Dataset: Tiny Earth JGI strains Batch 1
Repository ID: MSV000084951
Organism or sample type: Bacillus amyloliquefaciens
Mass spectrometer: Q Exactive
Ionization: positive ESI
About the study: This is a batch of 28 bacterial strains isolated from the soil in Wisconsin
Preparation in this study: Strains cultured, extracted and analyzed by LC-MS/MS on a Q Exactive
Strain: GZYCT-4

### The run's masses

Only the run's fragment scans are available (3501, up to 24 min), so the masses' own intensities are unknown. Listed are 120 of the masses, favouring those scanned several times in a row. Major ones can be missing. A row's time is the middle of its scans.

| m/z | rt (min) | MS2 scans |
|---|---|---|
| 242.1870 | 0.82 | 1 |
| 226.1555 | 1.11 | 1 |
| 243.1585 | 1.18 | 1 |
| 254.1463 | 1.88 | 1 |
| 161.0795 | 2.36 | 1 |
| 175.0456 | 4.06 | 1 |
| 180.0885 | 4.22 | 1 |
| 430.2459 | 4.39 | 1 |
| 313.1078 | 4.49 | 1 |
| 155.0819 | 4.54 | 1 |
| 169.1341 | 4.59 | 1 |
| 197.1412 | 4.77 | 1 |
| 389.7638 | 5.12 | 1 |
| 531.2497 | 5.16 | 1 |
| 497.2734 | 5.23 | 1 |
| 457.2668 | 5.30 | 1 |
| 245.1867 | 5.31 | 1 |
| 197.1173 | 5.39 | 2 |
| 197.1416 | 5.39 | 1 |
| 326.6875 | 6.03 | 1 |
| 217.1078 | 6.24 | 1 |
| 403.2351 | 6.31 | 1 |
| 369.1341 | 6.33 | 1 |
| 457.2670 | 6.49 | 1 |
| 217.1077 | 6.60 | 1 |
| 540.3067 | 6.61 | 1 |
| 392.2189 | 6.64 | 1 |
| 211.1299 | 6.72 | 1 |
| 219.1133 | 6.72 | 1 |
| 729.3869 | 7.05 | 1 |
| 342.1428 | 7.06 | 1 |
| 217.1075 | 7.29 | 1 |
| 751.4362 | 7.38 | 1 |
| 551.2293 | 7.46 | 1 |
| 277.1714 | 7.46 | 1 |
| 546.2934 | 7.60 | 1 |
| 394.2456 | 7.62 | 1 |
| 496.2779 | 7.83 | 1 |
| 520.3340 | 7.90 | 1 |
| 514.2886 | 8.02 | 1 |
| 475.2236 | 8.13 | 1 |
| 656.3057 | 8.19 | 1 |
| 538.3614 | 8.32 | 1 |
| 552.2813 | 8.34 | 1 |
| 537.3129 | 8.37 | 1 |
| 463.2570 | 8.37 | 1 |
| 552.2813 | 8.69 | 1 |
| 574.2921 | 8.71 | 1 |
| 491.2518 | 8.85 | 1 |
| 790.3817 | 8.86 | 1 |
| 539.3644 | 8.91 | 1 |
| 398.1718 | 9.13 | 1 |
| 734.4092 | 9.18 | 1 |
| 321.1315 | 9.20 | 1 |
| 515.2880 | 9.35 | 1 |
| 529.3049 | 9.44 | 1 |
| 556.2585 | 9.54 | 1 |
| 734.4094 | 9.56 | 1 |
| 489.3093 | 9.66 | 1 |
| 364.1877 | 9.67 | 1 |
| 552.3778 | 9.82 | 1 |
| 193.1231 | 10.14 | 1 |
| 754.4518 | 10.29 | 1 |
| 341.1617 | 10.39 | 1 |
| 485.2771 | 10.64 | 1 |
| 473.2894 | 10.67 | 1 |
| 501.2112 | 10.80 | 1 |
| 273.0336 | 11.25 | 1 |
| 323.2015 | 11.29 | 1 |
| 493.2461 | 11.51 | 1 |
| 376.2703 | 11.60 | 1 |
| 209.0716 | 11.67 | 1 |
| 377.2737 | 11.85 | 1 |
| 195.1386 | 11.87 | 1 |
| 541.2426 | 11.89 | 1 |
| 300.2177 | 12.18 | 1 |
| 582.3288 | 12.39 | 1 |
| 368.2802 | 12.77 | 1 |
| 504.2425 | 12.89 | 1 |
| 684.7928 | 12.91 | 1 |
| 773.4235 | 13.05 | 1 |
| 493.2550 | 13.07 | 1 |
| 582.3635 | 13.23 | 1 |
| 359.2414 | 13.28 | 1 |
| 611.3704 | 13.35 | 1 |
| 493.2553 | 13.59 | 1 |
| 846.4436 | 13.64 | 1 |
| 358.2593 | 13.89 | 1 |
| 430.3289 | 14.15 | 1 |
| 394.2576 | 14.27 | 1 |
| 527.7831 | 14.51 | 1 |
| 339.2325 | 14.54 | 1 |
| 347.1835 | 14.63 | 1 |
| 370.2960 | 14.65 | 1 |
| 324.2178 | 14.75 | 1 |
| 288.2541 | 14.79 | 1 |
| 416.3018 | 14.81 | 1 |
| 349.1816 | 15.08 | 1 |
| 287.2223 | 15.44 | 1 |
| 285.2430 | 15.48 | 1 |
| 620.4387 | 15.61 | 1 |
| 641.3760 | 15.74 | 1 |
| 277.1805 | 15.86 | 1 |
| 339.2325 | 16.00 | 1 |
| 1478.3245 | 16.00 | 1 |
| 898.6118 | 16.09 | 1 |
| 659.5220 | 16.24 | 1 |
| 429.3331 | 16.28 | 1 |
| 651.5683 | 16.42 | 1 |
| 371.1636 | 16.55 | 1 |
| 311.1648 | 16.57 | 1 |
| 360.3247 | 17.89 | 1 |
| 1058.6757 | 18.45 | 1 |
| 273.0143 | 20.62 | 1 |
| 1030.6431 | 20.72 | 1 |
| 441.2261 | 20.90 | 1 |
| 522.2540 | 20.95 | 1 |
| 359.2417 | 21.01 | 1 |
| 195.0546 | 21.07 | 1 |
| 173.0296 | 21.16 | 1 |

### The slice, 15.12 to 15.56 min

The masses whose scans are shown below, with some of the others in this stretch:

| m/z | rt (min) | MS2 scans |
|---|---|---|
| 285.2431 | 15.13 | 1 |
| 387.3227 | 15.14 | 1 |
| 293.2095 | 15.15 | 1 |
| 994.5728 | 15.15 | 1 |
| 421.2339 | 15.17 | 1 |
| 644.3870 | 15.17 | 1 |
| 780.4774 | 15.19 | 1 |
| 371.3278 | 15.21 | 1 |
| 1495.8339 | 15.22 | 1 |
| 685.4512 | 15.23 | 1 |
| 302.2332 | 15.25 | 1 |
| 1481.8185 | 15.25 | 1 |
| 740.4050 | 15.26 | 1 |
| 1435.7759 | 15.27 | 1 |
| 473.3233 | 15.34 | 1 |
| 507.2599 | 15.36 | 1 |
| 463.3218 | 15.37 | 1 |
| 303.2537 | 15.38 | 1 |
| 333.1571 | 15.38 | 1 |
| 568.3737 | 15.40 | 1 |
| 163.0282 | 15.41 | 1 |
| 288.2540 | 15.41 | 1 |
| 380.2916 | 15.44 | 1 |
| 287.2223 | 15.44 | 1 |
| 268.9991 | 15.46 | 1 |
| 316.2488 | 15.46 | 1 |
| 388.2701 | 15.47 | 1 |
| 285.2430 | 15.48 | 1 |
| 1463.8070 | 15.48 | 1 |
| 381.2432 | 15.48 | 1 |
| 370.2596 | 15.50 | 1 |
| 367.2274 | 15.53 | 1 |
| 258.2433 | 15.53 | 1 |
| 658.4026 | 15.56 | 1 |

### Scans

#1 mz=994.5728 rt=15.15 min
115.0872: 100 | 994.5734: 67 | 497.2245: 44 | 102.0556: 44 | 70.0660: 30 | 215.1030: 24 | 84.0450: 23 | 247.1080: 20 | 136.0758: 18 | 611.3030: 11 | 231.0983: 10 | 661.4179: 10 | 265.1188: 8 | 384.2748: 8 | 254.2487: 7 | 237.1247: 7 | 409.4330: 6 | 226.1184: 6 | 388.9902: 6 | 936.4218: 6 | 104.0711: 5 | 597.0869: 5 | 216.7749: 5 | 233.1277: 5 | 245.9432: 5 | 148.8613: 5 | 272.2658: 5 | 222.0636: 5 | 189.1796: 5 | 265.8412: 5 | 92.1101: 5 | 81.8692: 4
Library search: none. Formula: undetermined. Small ions: 136.0758 C8H10NO+, 115.0872 C5H11N2O+, 104.0711 C4H10NO2+, 102.0556 C4H8NO2+, 84.0450 C4H6NO+. Commonly read as 136.0758 (tyrosine immonium), 84.0450 (glutamate or glutamine fragment), though other structures fit.

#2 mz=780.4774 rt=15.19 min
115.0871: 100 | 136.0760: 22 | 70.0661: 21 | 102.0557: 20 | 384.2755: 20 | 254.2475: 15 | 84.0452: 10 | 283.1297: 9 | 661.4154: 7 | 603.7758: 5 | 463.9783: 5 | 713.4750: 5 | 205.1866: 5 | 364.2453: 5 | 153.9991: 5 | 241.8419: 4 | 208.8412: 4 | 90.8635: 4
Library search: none. Formula: undetermined. Small ions: 136.0760 C8H10NO+, 115.0871 C5H11N2O+, 102.0557 C4H8NO2+, 84.0452 C4H6NO+. Commonly read as 136.0760 (tyrosine immonium), though other structures fit.

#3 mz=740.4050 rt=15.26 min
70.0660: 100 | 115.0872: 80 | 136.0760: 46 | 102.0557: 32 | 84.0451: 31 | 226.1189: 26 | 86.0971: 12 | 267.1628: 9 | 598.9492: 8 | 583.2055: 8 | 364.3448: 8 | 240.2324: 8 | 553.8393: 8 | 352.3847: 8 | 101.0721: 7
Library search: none. Formula: undetermined. Small ions: 136.0760 C8H10NO+, 115.0872 C5H11N2O+, 102.0557 C4H8NO2+, 86.0971 C5H12N+, 84.0451 C4H6NO+. Commonly read as 136.0760 (tyrosine immonium), 84.0451 (glutamate or glutamine fragment), though other structures fit.

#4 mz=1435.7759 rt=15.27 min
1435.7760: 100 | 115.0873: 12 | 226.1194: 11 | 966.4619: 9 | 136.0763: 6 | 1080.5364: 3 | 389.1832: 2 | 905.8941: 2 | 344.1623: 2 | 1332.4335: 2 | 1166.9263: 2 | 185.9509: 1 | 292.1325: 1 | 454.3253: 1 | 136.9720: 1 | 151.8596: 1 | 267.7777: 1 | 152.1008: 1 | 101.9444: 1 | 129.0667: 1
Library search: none. Formula: undetermined. Small ions: 136.0763 C8H10NO+, 129.0667 C5H9N2O2+, 115.0873 C5H11N2O+. Commonly read as 136.0763 (tyrosine immonium), though other structures fit.

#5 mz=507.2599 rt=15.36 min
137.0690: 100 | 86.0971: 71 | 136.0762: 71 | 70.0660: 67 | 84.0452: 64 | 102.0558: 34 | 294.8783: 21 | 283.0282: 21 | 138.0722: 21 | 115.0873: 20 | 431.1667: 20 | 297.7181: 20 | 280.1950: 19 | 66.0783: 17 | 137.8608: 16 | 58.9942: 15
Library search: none. Formula: undetermined. Small ions: 136.0762 C8H10NO+, 115.0873 C5H11N2O+, 102.0558 C4H8NO2+, 86.0971 C5H12N+. Commonly read as 136.0762 (tyrosine immonium), 86.0971 (leucine or isoleucine immonium), though other structures fit.

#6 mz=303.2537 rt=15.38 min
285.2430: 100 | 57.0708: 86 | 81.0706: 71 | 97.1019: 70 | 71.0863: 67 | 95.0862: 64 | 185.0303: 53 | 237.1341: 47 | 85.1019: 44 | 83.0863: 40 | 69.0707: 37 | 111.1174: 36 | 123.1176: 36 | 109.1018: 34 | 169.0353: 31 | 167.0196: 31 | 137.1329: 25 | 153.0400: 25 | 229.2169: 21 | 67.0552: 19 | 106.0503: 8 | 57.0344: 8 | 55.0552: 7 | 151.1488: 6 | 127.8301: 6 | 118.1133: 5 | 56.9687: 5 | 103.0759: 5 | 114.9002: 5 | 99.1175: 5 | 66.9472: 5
Likely formula C17H34O4 ([M+H]+, ion C17H35O4+). Estimated probability 1.00.
Annotated peaks:
- 55.0552 C4H7+
- 57.0344 C3H5O+
- 57.0708 C4H9+
- 67.0552 C5H7+
- 69.0707 C5H9+
- 71.0863 C5H11+
- 81.0706 C6H9+
- 83.0863 C6H11+
- 85.1019 C6H13+
- 95.0862 C7H11+
- 97.1019 C7H13+
- 99.1175 C7H15+
- 103.0759 C5H11O2+
- 109.1018 C8H13+
- 111.1174 C8H15+
- 123.1176 C9H15+
- 137.1329 C10H17+
- 151.1488 C11H19+
- 229.2169 C14H29O2+ loss of C3H6O2
- 285.2430 C17H33O3+ loss of H2O

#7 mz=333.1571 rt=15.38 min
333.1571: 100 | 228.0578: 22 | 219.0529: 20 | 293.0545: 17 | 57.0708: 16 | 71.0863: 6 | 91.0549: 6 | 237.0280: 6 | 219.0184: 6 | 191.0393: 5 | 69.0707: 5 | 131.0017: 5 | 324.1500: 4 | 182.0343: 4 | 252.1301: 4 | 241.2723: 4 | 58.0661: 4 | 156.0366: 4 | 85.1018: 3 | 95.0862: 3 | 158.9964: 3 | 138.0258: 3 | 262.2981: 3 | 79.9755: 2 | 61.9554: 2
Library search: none. Formula: undetermined. Small ions: 95.0862 C7H11+, 91.0549 C7H7+, 85.1018 C6H13+. Commonly read as 91.0549 (benzyl or tropylium), though other structures fit.

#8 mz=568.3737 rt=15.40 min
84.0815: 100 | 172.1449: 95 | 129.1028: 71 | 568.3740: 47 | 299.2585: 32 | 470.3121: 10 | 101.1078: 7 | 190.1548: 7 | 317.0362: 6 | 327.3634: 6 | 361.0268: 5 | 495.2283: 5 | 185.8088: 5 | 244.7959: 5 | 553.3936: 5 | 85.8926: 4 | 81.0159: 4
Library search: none. Ranked ion formulas (unconfirmed): C31H51N3NaO5+ 0.16. Small ions: 172.1449 C8H18N3O+, 129.1028 C6H13N2O+, 101.1078 C5H13N2+, 84.0815 C5H10N+. Commonly read as 84.0815 (lysine or pipecolate immonium), though other structures fit.

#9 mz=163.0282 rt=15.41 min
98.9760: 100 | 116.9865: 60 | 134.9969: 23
Likely inorganic or metal-containing ion. Estimated probability 0.80.

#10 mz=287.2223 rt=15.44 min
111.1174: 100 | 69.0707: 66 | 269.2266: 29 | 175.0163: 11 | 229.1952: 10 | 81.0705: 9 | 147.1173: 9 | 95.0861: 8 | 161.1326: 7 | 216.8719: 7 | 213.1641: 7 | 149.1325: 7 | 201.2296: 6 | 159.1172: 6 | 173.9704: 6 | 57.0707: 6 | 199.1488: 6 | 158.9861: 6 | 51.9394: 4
[M+H]+ of C16H30O4; a weak lead is 2,2,4-Trimethyl-1,3-pentadienol diisobutyrate, CC(C)C(=O)OCC(C)(C)C(OC(=O)C(C)C)C(C)C or something close to it. Estimated probability 0.56. Class: Carboxylic acids and derivatives. This scan alone may not settle the call.
Annotated peaks:
- 57.0707 C4H9+
- 69.0707 C5H9+
- 81.0705 C6H9+
- 95.0861 C7H11+
- 111.1174 C8H15+
- 147.1173 C11H15+
- 149.1325 C11H17+
- 199.1488 C15H19+
Chance of each structure for C16H30O4 [M+H]+:
- 2,2,4-Trimethyl-1,3-pentadienol diisobutyrate, CC(C)C(=O)OCC(C)(C)C(OC(=O)C(C)C)C(C)C, p=0.42
- CCCC(=O)OC(C(C)C)C(C)(C)COC(=O)C(C)C, p=0.04
- [2,2,4-trimethyl-3-(2-methylpropanoyloxy)pentyl] butanoate, CCCC(=O)OCC(C)(C)C(OC(=O)C(C)C)C(C)C, p=0.03
- other, p=0.51

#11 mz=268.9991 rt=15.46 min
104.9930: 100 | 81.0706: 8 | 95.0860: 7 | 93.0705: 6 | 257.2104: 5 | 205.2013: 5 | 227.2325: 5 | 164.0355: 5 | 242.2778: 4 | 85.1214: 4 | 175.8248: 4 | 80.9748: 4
Reads as salt cluster ion (C6H9O6Na4+). Estimated probability 0.97.

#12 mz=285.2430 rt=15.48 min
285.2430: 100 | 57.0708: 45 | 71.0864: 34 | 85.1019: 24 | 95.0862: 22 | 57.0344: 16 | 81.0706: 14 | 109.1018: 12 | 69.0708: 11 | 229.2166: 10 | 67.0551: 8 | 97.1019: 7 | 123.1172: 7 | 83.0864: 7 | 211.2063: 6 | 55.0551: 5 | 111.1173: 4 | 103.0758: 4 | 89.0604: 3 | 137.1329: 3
A weak lead: MG 14:0, C17H34O4, [M+H-H2O]+. Estimated probability 0.66.
Annotated peaks:
- 55.0551 C4H7+
- 57.0344 C3H5O+
- 57.0708 C4H9+
- 67.0551 C5H7+
- 69.0708 C5H9+
- 71.0864 C5H11+
- 81.0706 C6H9+
- 83.0864 C6H11+
- 85.1019 C6H13+
- 95.0862 C7H11+
- 97.1019 C7H13+
- 103.0758 C5H11O2+
- 109.1018 C8H13+
- 111.1173 C8H15+
- 123.1172 C9H15+
- 137.1329 C10H17+
- 211.2063 C14H27O+ loss of C3H6O2
- 229.2166 C14H29O2+ loss of C3H4O
- 285.2430 C17H33O3+ precursor

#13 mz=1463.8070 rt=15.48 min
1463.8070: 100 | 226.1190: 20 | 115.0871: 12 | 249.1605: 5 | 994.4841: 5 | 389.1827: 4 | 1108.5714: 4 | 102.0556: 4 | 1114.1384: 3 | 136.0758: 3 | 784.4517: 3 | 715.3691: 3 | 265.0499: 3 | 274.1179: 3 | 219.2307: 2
Likely formula C72H110N12O20 ([M+H]+, ion C72H111N12O20+). Estimated probability 0.98. Class: Peptidomimetics.
Annotated peaks:
- 102.0556 C4H8NO2+
- 115.0871 C5H11N2O+
- 136.0758 C8H10NO+
- 219.2307 C9H27N6+
- 226.1190 C10H16N3O3+
- 249.1605 C14H21N2O2+
- 265.0499 C16H9O4+
- 274.1179 C10H12N9O+
- 1463.8070 C72H111N12O20+ precursor
Chance of each structure for C72H110N12O20 [M+H]+:
- Plipistatin, CCCCCCCCCCCCCC(O)CC(=O)NC(CCC(=O)O)C(=O)NC(CCCN)C(=O)NC1Cc2ccc(cc2)OC(=O)C(C(C)CC)NC(=O)C(Cc2ccc(O)cc2)NC(=O)C(CCC(N)=O)NC(=O)C2CCCN2C(=O)C(C)NC(=O)C(CCC(=O)O)NC(=O)C(C(C)O)NC1=O, p=0.16
- CCCCCCCCCCCC(C)CC(O)C(=O)NC(CCC(=O)O)C(=O)NC(CCCN)C(=O)NC1Cc2ccc(cc2)OC(=O)C(C(C)CC)NC(=O)C(Cc2ccc(O)cc2)NC(=O)C(CCC(N)=O)NC(=O)C2CCCN2C(=O)C(C)NC(=O)C(CCC(=O)O)NC(=O)C(C(C)O)NC1=O, p=0.09
- CCCCCCCCCCCC(O)CC(=O)NC(CCC(=O)O)C(=O)NC(CCCN)C(=O)NC1Cc2ccc(cc2)OC(=O)C(C(C)CC)NC(=O)C(Cc2ccc(O)cc2)NC(=O)C(CCC(N)=O)NC(=O)C2CCCN2C(=O)C(C(C)C)NC(=O)C(CCC(=O)O)NC(=O)C(C(C)O)NC1=O (in silico), p=0.06
- SNA-60-367-2, CCC(C)C1N=C(O)C(Cc2ccc(O)cc2)N=C(O)C(CCC(N)=O)N=C(O)C2CCCN2C(=O)C(C)N=C(O)C(CCC(=O)O)N=C(O)C(C(C)O)N=C(O)C(NC(=O)C(CCCN)NC(=O)C(CCC(=O)O)NC(=O)CC(O)CCCCCCCCCCC(C)C)Cc2ccc(cc2)OC1=O, p=0.04
- other, p=0.65

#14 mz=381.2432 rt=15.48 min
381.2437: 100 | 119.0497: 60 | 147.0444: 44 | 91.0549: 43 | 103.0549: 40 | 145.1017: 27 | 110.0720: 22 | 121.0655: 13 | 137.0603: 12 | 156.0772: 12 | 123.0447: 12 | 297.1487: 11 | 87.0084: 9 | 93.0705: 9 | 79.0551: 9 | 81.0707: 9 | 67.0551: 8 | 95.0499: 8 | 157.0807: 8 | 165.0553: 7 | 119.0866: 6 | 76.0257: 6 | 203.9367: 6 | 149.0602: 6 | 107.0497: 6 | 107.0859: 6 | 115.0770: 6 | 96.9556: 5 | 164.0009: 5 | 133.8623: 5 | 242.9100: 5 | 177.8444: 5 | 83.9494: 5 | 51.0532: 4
The ion is C25H33O3+. Estimated probability 0.99.
Annotated peaks:
- 67.0551 C5H7+
- 79.0551 C6H7+
- 81.0707 C6H9+
- 87.0084 C3H3O3+
- 91.0549 C7H7+
- 93.0705 C7H9+
- 95.0499 C6H7O+
- 103.0549 C8H7+
- 107.0497 C7H7O+
- 107.0859 C8H11+
- 119.0497 C8H7O+
- 119.0866 C9H11+
- 121.0655 C8H9O+
- 123.0447 C7H7O2+
- 137.0603 C8H9O2+
- 145.1017 C11H13+
- 147.0444 C9H7O2+
- 149.0602 C9H9O2+
- 165.0553 C9H9O3+
- 381.2437 C25H33O3+ precursor

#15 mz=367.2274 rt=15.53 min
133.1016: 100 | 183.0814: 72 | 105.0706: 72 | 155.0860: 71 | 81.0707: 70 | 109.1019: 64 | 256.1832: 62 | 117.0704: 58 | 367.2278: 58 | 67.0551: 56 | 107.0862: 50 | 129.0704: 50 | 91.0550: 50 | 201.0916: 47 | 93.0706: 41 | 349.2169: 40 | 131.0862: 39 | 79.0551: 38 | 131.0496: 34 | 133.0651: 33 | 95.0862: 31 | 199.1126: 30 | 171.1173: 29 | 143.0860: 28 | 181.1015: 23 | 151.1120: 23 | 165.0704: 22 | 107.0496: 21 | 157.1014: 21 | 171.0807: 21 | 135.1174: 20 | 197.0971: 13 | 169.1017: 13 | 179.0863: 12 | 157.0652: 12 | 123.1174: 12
The ion is C24H31O3+. Estimated probability 1.00.
Annotated peaks:
- 67.0551 C5H7+
- 79.0551 C6H7+
- 81.0707 C6H9+
- 91.0550 C7H7+
- 93.0706 C7H9+
- 95.0862 C7H11+
- 105.0706 C8H9+
- 107.0496 C7H7O+
- 107.0862 C8H11+
- 109.1019 C8H13+
- 117.0704 C9H9+
- 123.1174 C9H15+
- 129.0704 C10H9+
- 131.0496 C9H7O+
- 131.0862 C10H11+
- 133.0651 C9H9O+
- 133.1016 C10H13+
- 135.1174 C10H15+
- 143.0860 C11H11+
- 151.1120 C10H15O+
- 155.0860 C12H11+
- 157.0652 C11H9O+
- 157.1014 C12H13+
- 165.0704 C13H9+
- 169.1017 C13H13+
- 171.0807 C12H11O+
- 171.1173 C13H15+
- 179.0863 C14H11+
- 181.1015 C14H13+
- 183.0814 C13H11O+
- 197.0971 C14H13O+
- 199.1126 C14H15O+
- 201.0916 C13H13O2+
- 256.1832 C18H24O+•
- 349.2169 C24H29O2+ loss of H2O
- 367.2278 C24H31O3+ precursor

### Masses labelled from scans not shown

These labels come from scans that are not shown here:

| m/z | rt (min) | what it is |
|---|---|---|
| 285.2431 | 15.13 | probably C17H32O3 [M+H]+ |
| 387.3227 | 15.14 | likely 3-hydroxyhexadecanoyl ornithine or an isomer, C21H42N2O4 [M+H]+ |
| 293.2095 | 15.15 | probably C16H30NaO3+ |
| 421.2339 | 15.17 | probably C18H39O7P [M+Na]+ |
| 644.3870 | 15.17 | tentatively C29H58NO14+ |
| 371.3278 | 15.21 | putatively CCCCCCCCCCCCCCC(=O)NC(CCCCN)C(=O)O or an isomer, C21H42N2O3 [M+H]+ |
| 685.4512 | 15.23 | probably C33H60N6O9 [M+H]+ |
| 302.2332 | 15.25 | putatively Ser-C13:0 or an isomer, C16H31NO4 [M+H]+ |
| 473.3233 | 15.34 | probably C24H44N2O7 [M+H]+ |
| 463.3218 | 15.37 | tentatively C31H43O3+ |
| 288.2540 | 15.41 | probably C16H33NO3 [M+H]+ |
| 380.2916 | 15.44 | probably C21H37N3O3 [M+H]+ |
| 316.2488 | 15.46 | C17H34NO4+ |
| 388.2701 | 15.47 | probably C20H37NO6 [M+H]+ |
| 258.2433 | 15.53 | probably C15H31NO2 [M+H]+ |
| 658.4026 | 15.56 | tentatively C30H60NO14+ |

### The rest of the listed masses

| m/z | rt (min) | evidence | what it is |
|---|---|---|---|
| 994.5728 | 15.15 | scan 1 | unknown |
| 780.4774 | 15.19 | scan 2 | unknown |
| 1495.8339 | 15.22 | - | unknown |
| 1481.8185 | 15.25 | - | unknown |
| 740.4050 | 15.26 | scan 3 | unknown |
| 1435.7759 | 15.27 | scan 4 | unknown |
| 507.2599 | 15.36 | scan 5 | unknown |
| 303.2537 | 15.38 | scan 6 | probably C17H34O4 [M+H]+ |
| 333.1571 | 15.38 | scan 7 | unknown |
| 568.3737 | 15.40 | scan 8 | unknown |
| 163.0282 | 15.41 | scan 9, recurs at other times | probably an inorganic or metal-containing ion (perhaps background, or a peak's tail) |
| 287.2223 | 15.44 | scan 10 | tentatively 2,2,4-Trimethyl-1,3-pentadienol diisobutyrate or an isomer, C16H30O4 [M+H]+, usually a lab contaminant |
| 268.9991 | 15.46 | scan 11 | probably a salt cluster ion |
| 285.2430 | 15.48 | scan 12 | tentatively MG 14:0, C17H34O4 [M+H-H2O]+ |
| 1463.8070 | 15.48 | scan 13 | probably C72H110N12O20 [M+H]+ |
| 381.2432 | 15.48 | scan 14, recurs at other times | C25H33O3+ (perhaps background, or a peak's tail) |
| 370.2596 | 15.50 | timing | probably [M+H-H2O]+ of the molecule that gives 388.2701 (C20H37NO6) |
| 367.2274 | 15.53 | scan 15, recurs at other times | C24H31O3+ (perhaps background, or a peak's tail) |

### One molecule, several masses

- At 15.47 min, 2 masses probably come from one molecule, C20H37NO6: 388.2701 [M+H]+ and 370.2596 [M+H-H2O]+.